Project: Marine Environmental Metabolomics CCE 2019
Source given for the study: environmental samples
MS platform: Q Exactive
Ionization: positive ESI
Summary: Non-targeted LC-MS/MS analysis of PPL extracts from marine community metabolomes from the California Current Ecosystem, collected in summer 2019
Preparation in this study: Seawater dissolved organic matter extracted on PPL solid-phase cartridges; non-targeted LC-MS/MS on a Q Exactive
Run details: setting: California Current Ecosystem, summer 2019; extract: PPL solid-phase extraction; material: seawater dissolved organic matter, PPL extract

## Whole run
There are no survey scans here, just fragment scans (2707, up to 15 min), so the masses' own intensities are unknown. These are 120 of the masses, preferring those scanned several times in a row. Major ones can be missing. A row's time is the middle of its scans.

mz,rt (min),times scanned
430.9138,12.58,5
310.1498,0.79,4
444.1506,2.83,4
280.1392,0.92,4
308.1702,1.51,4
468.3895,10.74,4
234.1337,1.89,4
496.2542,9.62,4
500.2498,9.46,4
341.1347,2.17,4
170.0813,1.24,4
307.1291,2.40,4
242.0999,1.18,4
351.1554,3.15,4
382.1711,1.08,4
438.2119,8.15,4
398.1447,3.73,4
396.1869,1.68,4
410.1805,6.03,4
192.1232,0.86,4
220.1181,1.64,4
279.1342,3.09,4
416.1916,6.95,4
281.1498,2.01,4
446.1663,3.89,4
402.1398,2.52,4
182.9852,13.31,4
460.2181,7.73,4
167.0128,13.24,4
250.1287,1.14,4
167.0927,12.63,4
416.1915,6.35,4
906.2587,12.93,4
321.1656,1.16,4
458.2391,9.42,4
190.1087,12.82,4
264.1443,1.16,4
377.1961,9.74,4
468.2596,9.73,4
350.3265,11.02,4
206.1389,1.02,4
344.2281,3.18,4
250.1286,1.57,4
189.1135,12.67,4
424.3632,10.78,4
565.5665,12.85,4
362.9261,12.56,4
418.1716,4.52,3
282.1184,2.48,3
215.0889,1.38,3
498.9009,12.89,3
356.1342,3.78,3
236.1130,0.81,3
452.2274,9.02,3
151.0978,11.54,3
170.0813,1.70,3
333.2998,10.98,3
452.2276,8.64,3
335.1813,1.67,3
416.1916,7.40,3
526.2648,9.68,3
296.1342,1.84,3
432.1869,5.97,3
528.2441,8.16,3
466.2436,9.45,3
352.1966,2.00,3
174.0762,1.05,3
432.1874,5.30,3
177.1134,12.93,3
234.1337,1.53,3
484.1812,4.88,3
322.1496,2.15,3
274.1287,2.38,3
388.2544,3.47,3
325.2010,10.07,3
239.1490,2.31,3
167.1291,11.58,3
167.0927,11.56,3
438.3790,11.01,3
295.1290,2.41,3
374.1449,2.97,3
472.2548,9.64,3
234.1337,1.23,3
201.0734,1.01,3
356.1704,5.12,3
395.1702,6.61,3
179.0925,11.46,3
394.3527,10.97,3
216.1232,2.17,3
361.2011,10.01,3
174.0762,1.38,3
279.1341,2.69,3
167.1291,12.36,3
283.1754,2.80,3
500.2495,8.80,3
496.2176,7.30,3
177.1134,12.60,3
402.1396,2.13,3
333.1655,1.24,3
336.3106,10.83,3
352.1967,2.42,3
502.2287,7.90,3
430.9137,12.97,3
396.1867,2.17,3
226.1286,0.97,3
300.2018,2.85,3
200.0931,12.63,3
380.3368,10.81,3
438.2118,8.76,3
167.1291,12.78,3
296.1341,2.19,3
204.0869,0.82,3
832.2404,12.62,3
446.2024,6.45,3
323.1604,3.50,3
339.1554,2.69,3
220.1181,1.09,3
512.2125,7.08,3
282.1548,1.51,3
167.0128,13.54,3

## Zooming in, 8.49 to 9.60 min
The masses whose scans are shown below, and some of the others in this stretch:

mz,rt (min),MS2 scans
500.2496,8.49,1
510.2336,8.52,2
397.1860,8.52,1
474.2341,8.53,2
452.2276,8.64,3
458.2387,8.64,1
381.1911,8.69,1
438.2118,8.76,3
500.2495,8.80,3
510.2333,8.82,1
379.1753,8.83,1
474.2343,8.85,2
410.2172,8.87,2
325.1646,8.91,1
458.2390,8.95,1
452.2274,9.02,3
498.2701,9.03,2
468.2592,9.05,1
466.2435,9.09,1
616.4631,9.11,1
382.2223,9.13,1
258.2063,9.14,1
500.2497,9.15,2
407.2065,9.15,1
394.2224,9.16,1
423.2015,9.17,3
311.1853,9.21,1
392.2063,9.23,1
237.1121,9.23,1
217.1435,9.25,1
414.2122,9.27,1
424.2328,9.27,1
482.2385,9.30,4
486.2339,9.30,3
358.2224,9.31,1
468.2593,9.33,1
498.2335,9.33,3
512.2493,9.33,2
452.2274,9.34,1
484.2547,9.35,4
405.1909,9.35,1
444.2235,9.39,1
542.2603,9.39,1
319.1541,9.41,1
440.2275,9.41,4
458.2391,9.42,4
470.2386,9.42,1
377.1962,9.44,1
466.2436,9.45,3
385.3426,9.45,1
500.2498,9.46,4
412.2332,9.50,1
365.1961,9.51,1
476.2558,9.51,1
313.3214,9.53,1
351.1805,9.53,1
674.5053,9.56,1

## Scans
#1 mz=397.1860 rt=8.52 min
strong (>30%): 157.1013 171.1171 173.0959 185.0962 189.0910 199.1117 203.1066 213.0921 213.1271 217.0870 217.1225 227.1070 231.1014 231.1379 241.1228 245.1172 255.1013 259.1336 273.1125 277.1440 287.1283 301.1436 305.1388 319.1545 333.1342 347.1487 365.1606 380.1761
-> C20H29O8+; most likely C20H28O8 as [M+H]+. No structure assigned. Estimated probability 0.97.
Annotated peaks: 365.1606 C19H25O7+ loss of CH4O; 333.1342 C18H21O6+; 319.1545 C18H23O5+ loss of C2H6O3; 305.1388 C17H21O5+ loss of C3H8O3; 301.1436 C18H21O4+; 287.1283 C17H19O4+; 277.1440 C16H21O4+ loss of C4H8O4; 259.1336 C16H19O3+ loss of C4H10O5; 245.1172 C15H17O3+ loss of C5H12O5; 231.1379 C15H19O2+ loss of C5H10O6; 217.1225 C14H17O2+ loss of C6H12O6; 217.0870 C13H13O3+ loss of C7H16O5; 213.0921 C14H13O2+; 203.1066 C13H15O2+ loss of C7H14O6; 199.1117 C14H15O+ loss of C6H14O7; 189.0910 C12H13O2+; 185.0962 C13H13O+; 173.0959 C12H13O+; 171.1171 C13H15+; 157.1013 C12H13+

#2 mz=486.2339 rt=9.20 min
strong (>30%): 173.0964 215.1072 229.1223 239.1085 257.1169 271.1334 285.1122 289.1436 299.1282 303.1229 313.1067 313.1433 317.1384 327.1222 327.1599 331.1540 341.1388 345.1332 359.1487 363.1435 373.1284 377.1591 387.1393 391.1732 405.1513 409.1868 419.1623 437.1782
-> C23H36NO10+; most likely C23H32O10 as [M+NH4]+. No structure assigned.

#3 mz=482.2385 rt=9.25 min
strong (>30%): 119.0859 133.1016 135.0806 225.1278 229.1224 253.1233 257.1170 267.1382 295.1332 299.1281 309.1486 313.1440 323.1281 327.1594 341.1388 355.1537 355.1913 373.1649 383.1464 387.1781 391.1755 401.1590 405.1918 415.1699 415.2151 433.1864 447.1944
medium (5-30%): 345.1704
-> C24H36NO9+; most likely C24H32O9 as [M+NH4]+. No structure assigned.

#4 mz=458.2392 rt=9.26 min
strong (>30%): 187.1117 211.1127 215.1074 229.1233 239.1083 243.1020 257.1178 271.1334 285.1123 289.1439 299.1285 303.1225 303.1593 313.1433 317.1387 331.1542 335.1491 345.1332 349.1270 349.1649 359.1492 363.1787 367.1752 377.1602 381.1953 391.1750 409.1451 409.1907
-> C22H36NO9+; most likely C22H32O9 as [M+NH4]+. No structure assigned.

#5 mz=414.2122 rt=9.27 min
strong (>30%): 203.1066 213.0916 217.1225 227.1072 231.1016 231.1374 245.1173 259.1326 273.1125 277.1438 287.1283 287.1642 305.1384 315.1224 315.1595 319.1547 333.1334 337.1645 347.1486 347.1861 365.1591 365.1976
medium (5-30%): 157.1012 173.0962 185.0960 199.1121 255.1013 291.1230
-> C20H32NO8+; most likely C20H28O8 as [M+NH4]+. No structure assigned. Estimated probability 0.96.
Annotated peaks: 337.1645 C18H25O6+ loss of C2H7NO2; 333.1334 C18H21O6+; 319.1547 C18H23O5+; 315.1595 C19H23O4+; 305.1384 C17H21O5+; 287.1642 C18H23O3+; 287.1283 C17H19O4+; 277.1438 C16H21O4+ loss of C4H11NO4; 227.1072 C15H15O2+; 217.1225 C14H17O2+ loss of C6H15NO6; 213.0916 C14H13O2+; 203.1066 C13H15O2+; 199.1121 C14H15O+; 185.0960 C13H13O+; 173.0962 C12H13O+; 157.1012 C12H13+

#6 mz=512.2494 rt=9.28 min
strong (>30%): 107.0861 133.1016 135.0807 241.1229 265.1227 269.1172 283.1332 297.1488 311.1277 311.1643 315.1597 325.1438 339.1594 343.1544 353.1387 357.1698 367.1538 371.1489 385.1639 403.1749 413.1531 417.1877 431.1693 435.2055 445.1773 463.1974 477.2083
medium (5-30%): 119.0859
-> C25H38NO10+; most likely C25H34O10 as [M+NH4]+. No structure assigned.

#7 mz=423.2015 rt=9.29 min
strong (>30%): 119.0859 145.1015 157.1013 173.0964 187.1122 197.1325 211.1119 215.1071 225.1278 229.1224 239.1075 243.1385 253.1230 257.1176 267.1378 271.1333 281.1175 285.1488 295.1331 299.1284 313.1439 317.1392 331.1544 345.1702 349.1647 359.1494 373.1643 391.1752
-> C22H31O8+; most likely C22H30O8 as [M+H]+. No structure assigned. Estimated probability 0.89.
Annotated peaks: 391.1752 C21H27O7+ loss of CH4O; 359.1494 C20H23O6+; 349.1647 C19H25O6+ loss of C3H6O2; 345.1702 C20H25O5+ loss of C2H6O3; 331.1544 C19H23O5+ loss of C3H8O3; 317.1392 C18H21O5+ loss of C4H10O3; 313.1439 C19H21O4+; 295.1331 C19H19O3+; 285.1488 C18H21O3+ loss of C4H10O5; 271.1333 C17H19O3+ loss of C5H12O5; 257.1176 C16H17O3+ loss of C6H14O5; 243.1385 C16H19O2+ loss of C6H12O6; 229.1224 C15H17O2+ loss of C7H14O6; 225.1278 C16H17O+ loss of C6H14O7; 215.1071 C14H15O2+; 211.1119 C15H15O+; 197.1325 C15H17+; 187.1122 C13H15O+; 173.0964 C12H13O+; 157.1013 C12H13+; 145.1015 C11H13+; 119.0859 C9H11+

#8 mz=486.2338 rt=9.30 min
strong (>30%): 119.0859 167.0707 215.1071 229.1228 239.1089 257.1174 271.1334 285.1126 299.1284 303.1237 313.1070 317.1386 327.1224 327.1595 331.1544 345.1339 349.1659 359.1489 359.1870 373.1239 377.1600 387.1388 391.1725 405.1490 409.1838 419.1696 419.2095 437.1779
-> The ion is C23H36NO10+.

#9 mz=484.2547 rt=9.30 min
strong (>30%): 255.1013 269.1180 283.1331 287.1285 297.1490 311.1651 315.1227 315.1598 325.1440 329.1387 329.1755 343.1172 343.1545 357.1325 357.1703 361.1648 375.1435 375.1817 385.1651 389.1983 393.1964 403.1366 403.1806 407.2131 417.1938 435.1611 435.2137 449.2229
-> The ion is C24H38NO9+. Much of the strong signal is not assigned to this ion.

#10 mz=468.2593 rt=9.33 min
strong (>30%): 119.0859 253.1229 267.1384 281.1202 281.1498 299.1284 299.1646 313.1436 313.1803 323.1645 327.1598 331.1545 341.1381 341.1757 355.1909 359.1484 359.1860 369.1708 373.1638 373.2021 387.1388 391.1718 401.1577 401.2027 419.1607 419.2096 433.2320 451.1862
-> C24H38NO8+; most likely C24H34O8 as [M+NH4]+. No structure assigned. Much of the strong signal is not assigned to this ion.

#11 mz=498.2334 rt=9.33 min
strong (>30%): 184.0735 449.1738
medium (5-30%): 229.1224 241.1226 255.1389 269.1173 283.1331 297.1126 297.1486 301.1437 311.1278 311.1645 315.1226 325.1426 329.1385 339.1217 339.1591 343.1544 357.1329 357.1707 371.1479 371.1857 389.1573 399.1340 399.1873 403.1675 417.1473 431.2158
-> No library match. No confident formula.

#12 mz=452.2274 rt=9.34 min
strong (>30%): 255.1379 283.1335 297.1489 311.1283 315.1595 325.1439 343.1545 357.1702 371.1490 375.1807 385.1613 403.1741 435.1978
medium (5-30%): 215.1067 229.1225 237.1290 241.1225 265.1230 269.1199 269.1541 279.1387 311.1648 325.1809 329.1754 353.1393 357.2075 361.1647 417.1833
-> C23H34NO8+; most likely C23H30O8 as [M+NH4]+. No structure assigned. Estimated probability 0.93.
Annotated peaks: 375.1807 C21H27O6+ loss of C2H7NO2; 371.1490 C21H23O6+; 361.1647 C20H25O6+ loss of C3H9NO2; 357.2075 C22H29O4+ loss of CH5NO4; 357.1702 C21H25O5+; 353.1393 C21H21O5+; 343.1545 C20H23O5+; 329.1754 C20H25O4+ loss of C3H9NO4; 325.1809 C21H25O3+; 325.1439 C20H21O4+; 315.1595 C19H23O4+ loss of C4H11NO4; 311.1648 C20H23O3+; 269.1541 C18H21O2+ loss of C5H13NO6; 255.1379 C17H19O2+ loss of C6H15NO6; 241.1225 C16H17O2+; 237.1290 C17H17O+; 229.1225 C15H17O2+; 215.1067 C14H15O2+

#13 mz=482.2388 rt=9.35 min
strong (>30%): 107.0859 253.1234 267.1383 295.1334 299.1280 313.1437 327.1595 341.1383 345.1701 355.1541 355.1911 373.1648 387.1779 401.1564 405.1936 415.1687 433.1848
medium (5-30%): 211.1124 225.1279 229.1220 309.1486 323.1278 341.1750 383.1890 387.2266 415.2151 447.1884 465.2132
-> The ion is C24H36NO9+.

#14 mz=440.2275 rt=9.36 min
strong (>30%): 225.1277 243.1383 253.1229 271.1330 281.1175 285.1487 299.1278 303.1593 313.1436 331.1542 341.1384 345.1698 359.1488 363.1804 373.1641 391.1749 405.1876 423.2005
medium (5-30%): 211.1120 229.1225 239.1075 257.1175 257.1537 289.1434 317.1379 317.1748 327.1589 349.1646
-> C22H34NO8+; most likely C22H30O8 as [M+NH4]+. No structure assigned. Estimated probability 0.99.
Annotated peaks: 363.1804 C20H27O6+ loss of C2H7NO2; 349.1646 C19H25O6+ loss of C3H9NO2; 345.1698 C20H25O5+; 341.1384 C20H21O5+; 331.1542 C19H23O5+; 317.1748 C19H25O4+ loss of C3H9NO4; 313.1436 C19H21O4+; 303.1593 C18H23O4+ loss of C4H11NO4; 289.1434 C17H21O4+ loss of C5H13NO4; 257.1537 C17H21O2+ loss of C5H13NO6; 243.1383 C16H19O2+ loss of C6H15NO6; 239.1075 C16H15O2+; 229.1225 C15H17O2+; 225.1277 C16H17O+; 211.1120 C15H15O+

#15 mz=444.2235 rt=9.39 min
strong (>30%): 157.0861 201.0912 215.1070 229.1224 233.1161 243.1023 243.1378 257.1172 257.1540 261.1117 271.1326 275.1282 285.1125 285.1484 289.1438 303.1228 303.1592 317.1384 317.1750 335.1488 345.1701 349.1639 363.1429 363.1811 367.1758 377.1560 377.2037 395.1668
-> C21H34NO9+; most likely C21H30O9 as [M+NH4]+. No structure assigned.

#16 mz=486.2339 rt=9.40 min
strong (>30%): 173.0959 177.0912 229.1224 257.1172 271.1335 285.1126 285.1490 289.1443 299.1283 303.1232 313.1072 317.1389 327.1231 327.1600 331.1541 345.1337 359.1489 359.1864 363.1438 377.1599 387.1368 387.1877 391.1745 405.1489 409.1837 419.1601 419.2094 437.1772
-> C23H36NO10+; most likely C23H32O10 as [M+NH4]+. No structure assigned.

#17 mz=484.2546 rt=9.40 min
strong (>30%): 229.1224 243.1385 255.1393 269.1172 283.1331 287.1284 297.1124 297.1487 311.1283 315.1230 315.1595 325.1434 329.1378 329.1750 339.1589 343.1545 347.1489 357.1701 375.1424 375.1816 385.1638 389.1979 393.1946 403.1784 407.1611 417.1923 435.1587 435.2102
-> The ion is C24H38NO9+. This ion alone may not settle the call.

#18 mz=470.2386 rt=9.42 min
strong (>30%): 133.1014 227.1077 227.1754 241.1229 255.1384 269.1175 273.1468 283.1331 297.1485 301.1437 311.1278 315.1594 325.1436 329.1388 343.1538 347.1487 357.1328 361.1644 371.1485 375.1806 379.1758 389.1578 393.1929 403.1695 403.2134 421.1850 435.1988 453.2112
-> The ion is C23H36NO9+.

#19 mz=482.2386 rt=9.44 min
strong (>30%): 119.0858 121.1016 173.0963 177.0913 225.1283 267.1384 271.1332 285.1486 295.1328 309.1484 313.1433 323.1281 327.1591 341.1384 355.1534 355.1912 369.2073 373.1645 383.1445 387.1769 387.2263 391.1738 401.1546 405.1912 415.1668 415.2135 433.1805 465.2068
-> The ion is C24H36NO9+. Estimated probability 1.00.
Annotated peaks: 405.1912 C22H29O7+ loss of C2H7NO2; 387.2263 C19H33NO7+•; 373.1645 C21H25O6+; 369.2073 C23H29O4+; 355.1912 C22H27O4+; 285.1486 C18H21O3+ loss of C6H15NO6; 271.1332 C17H19O3+; 225.1283 C16H17O+; 177.0913 C11H13O2+; 173.0963 C12H13O+; 121.1016 C9H13+; 119.0858 C9H11+

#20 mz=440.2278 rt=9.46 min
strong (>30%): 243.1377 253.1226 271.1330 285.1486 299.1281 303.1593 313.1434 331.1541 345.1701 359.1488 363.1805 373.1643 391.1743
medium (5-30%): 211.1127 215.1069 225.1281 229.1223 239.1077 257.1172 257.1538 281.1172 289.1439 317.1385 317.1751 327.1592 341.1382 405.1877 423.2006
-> C22H34NO8+; most likely C22H30O8 as [M+NH4]+. No structure assigned. Estimated probability 0.99.
Annotated peaks: 363.1805 C20H27O6+ loss of C2H7NO2; 359.1488 C20H23O6+; 345.1701 C20H25O5+; 331.1541 C19H23O5+; 327.1592 C20H23O4+; 317.1751 C19H25O4+ loss of C3H9NO4; 313.1434 C19H21O4+; 303.1593 C18H23O4+ loss of C4H11NO4; 289.1439 C17H21O4+ loss of C5H13NO4; 257.1538 C17H21O2+ loss of C5H13NO6; 239.1077 C16H15O2+; 229.1223 C15H17O2+; 225.1281 C16H17O+; 215.1069 C14H15O2+; 211.1127 C15H15O+

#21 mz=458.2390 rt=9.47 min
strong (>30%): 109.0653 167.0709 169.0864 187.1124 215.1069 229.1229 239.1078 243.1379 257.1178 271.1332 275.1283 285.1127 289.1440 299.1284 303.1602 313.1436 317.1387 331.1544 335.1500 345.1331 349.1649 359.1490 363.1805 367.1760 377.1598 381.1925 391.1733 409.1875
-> C22H36NO9+; most likely C22H32O9 as [M+NH4]+. No structure assigned. Estimated probability 0.88.
Annotated peaks: 409.1875 C21H29O8+; 381.1925 C20H29O7+ loss of C2H7NO2; 377.1598 C20H25O7+; 367.1760 C19H27O7+ loss of C3H9NO2; 363.1805 C20H27O6+; 359.1490 C20H23O6+; 349.1649 C19H25O6+; 331.1544 C19H23O5+; 313.1436 C19H21O4+; 243.1379 C16H19O2+; 239.1078 C16H15O2+; 229.1229 C15H17O2+; 215.1069 C14H15O2+; 187.1124 C13H15O+; 169.0864 C9H13O3+; 167.0709 C9H11O3+; 109.0653 C7H9O+

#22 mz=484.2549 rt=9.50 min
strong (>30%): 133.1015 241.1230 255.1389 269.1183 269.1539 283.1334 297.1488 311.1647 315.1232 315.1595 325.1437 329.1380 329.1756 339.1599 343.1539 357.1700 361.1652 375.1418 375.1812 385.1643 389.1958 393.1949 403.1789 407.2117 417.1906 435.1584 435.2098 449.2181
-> The ion is C24H38NO9+.

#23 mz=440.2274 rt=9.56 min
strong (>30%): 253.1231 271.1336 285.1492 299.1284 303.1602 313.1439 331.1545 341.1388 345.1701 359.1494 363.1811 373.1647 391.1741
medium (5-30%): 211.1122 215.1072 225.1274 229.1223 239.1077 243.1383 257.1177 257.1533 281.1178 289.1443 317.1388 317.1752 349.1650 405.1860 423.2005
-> C22H34NO8+; most likely C22H30O8 as [M+NH4]+. No structure assigned. Estimated probability 0.99.
Annotated peaks: 373.1647 C21H25O6+; 363.1811 C20H27O6+ loss of C2H7NO2; 359.1494 C20H23O6+; 349.1650 C19H25O6+ loss of C3H9NO2; 345.1701 C20H25O5+; 341.1388 C20H21O5+; 331.1545 C19H23O5+; 317.1752 C19H25O4+ loss of C3H9NO4; 313.1439 C19H21O4+; 303.1602 C18H23O4+ loss of C4H11NO4; 289.1443 C17H21O4+ loss of C5H13NO4; 243.1383 C16H19O2+ loss of C6H15NO6; 239.1077 C16H15O2+; 229.1223 C15H17O2+; 225.1274 C16H17O+; 215.1072 C14H15O2+; 211.1122 C15H15O+

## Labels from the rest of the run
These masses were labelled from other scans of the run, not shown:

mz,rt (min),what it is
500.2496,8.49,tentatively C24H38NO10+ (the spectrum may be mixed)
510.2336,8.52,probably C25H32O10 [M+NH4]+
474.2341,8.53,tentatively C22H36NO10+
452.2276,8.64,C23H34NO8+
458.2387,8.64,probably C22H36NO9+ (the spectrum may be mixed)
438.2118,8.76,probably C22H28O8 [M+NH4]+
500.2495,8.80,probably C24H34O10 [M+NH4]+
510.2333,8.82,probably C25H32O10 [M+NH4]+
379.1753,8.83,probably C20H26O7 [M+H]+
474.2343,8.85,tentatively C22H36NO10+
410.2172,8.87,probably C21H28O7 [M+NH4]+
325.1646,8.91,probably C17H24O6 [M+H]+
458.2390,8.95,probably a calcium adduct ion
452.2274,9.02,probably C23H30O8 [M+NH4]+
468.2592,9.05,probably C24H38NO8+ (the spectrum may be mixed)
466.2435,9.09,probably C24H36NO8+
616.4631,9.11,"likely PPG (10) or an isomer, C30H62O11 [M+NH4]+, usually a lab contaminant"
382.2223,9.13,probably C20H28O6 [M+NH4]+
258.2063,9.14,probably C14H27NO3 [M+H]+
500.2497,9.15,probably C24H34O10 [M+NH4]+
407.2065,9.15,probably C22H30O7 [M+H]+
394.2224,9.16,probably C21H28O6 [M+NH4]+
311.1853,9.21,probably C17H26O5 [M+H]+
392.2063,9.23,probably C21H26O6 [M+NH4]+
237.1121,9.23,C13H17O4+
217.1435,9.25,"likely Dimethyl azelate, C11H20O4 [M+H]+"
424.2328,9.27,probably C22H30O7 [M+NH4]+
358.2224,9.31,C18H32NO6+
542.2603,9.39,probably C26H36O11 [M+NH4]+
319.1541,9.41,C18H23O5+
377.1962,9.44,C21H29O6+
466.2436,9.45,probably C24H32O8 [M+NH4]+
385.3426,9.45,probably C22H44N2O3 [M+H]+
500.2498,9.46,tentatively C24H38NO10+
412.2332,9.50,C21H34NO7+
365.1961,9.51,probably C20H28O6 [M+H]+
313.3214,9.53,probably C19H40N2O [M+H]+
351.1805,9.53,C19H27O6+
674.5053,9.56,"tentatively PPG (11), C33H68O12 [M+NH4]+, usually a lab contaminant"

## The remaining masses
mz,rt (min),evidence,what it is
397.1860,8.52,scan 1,probably C20H28O8 [M+H]+
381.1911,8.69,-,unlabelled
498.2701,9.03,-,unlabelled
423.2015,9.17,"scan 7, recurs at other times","probably C22H30O8 [M+H]+ (perhaps background, or a peak's tail)"
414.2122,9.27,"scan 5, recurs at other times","probably C20H28O8 [M+NH4]+ (perhaps background, or a peak's tail)"
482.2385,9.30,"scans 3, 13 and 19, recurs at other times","probably C24H32O9 [M+NH4]+ (perhaps background, or a peak's tail)"
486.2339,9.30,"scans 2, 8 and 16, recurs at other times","probably C23H32O10 [M+NH4]+ (perhaps background, or a peak's tail)"
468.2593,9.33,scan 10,probably C24H34O8 [M+NH4]+ (the spectrum may be mixed)
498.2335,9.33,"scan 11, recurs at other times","unlabelled (perhaps background, or a peak's tail)"
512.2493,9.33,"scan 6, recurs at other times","probably C25H34O10 [M+NH4]+ (perhaps background, or a peak's tail)"
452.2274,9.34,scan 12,probably C23H30O8 [M+NH4]+
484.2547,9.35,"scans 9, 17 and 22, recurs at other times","probably C24H38NO9+ (the spectrum may be mixed) (perhaps background, or a peak's tail)"
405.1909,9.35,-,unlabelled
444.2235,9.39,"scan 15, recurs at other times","probably C21H30O9 [M+NH4]+ (perhaps background, or a peak's tail)"
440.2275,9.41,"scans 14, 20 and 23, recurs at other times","probably C22H30O8 [M+NH4]+ (perhaps background, or a peak's tail)"
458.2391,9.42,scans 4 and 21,probably C22H32O9 [M+NH4]+
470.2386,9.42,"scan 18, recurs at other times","probably C23H36NO9+ (perhaps background, or a peak's tail)"
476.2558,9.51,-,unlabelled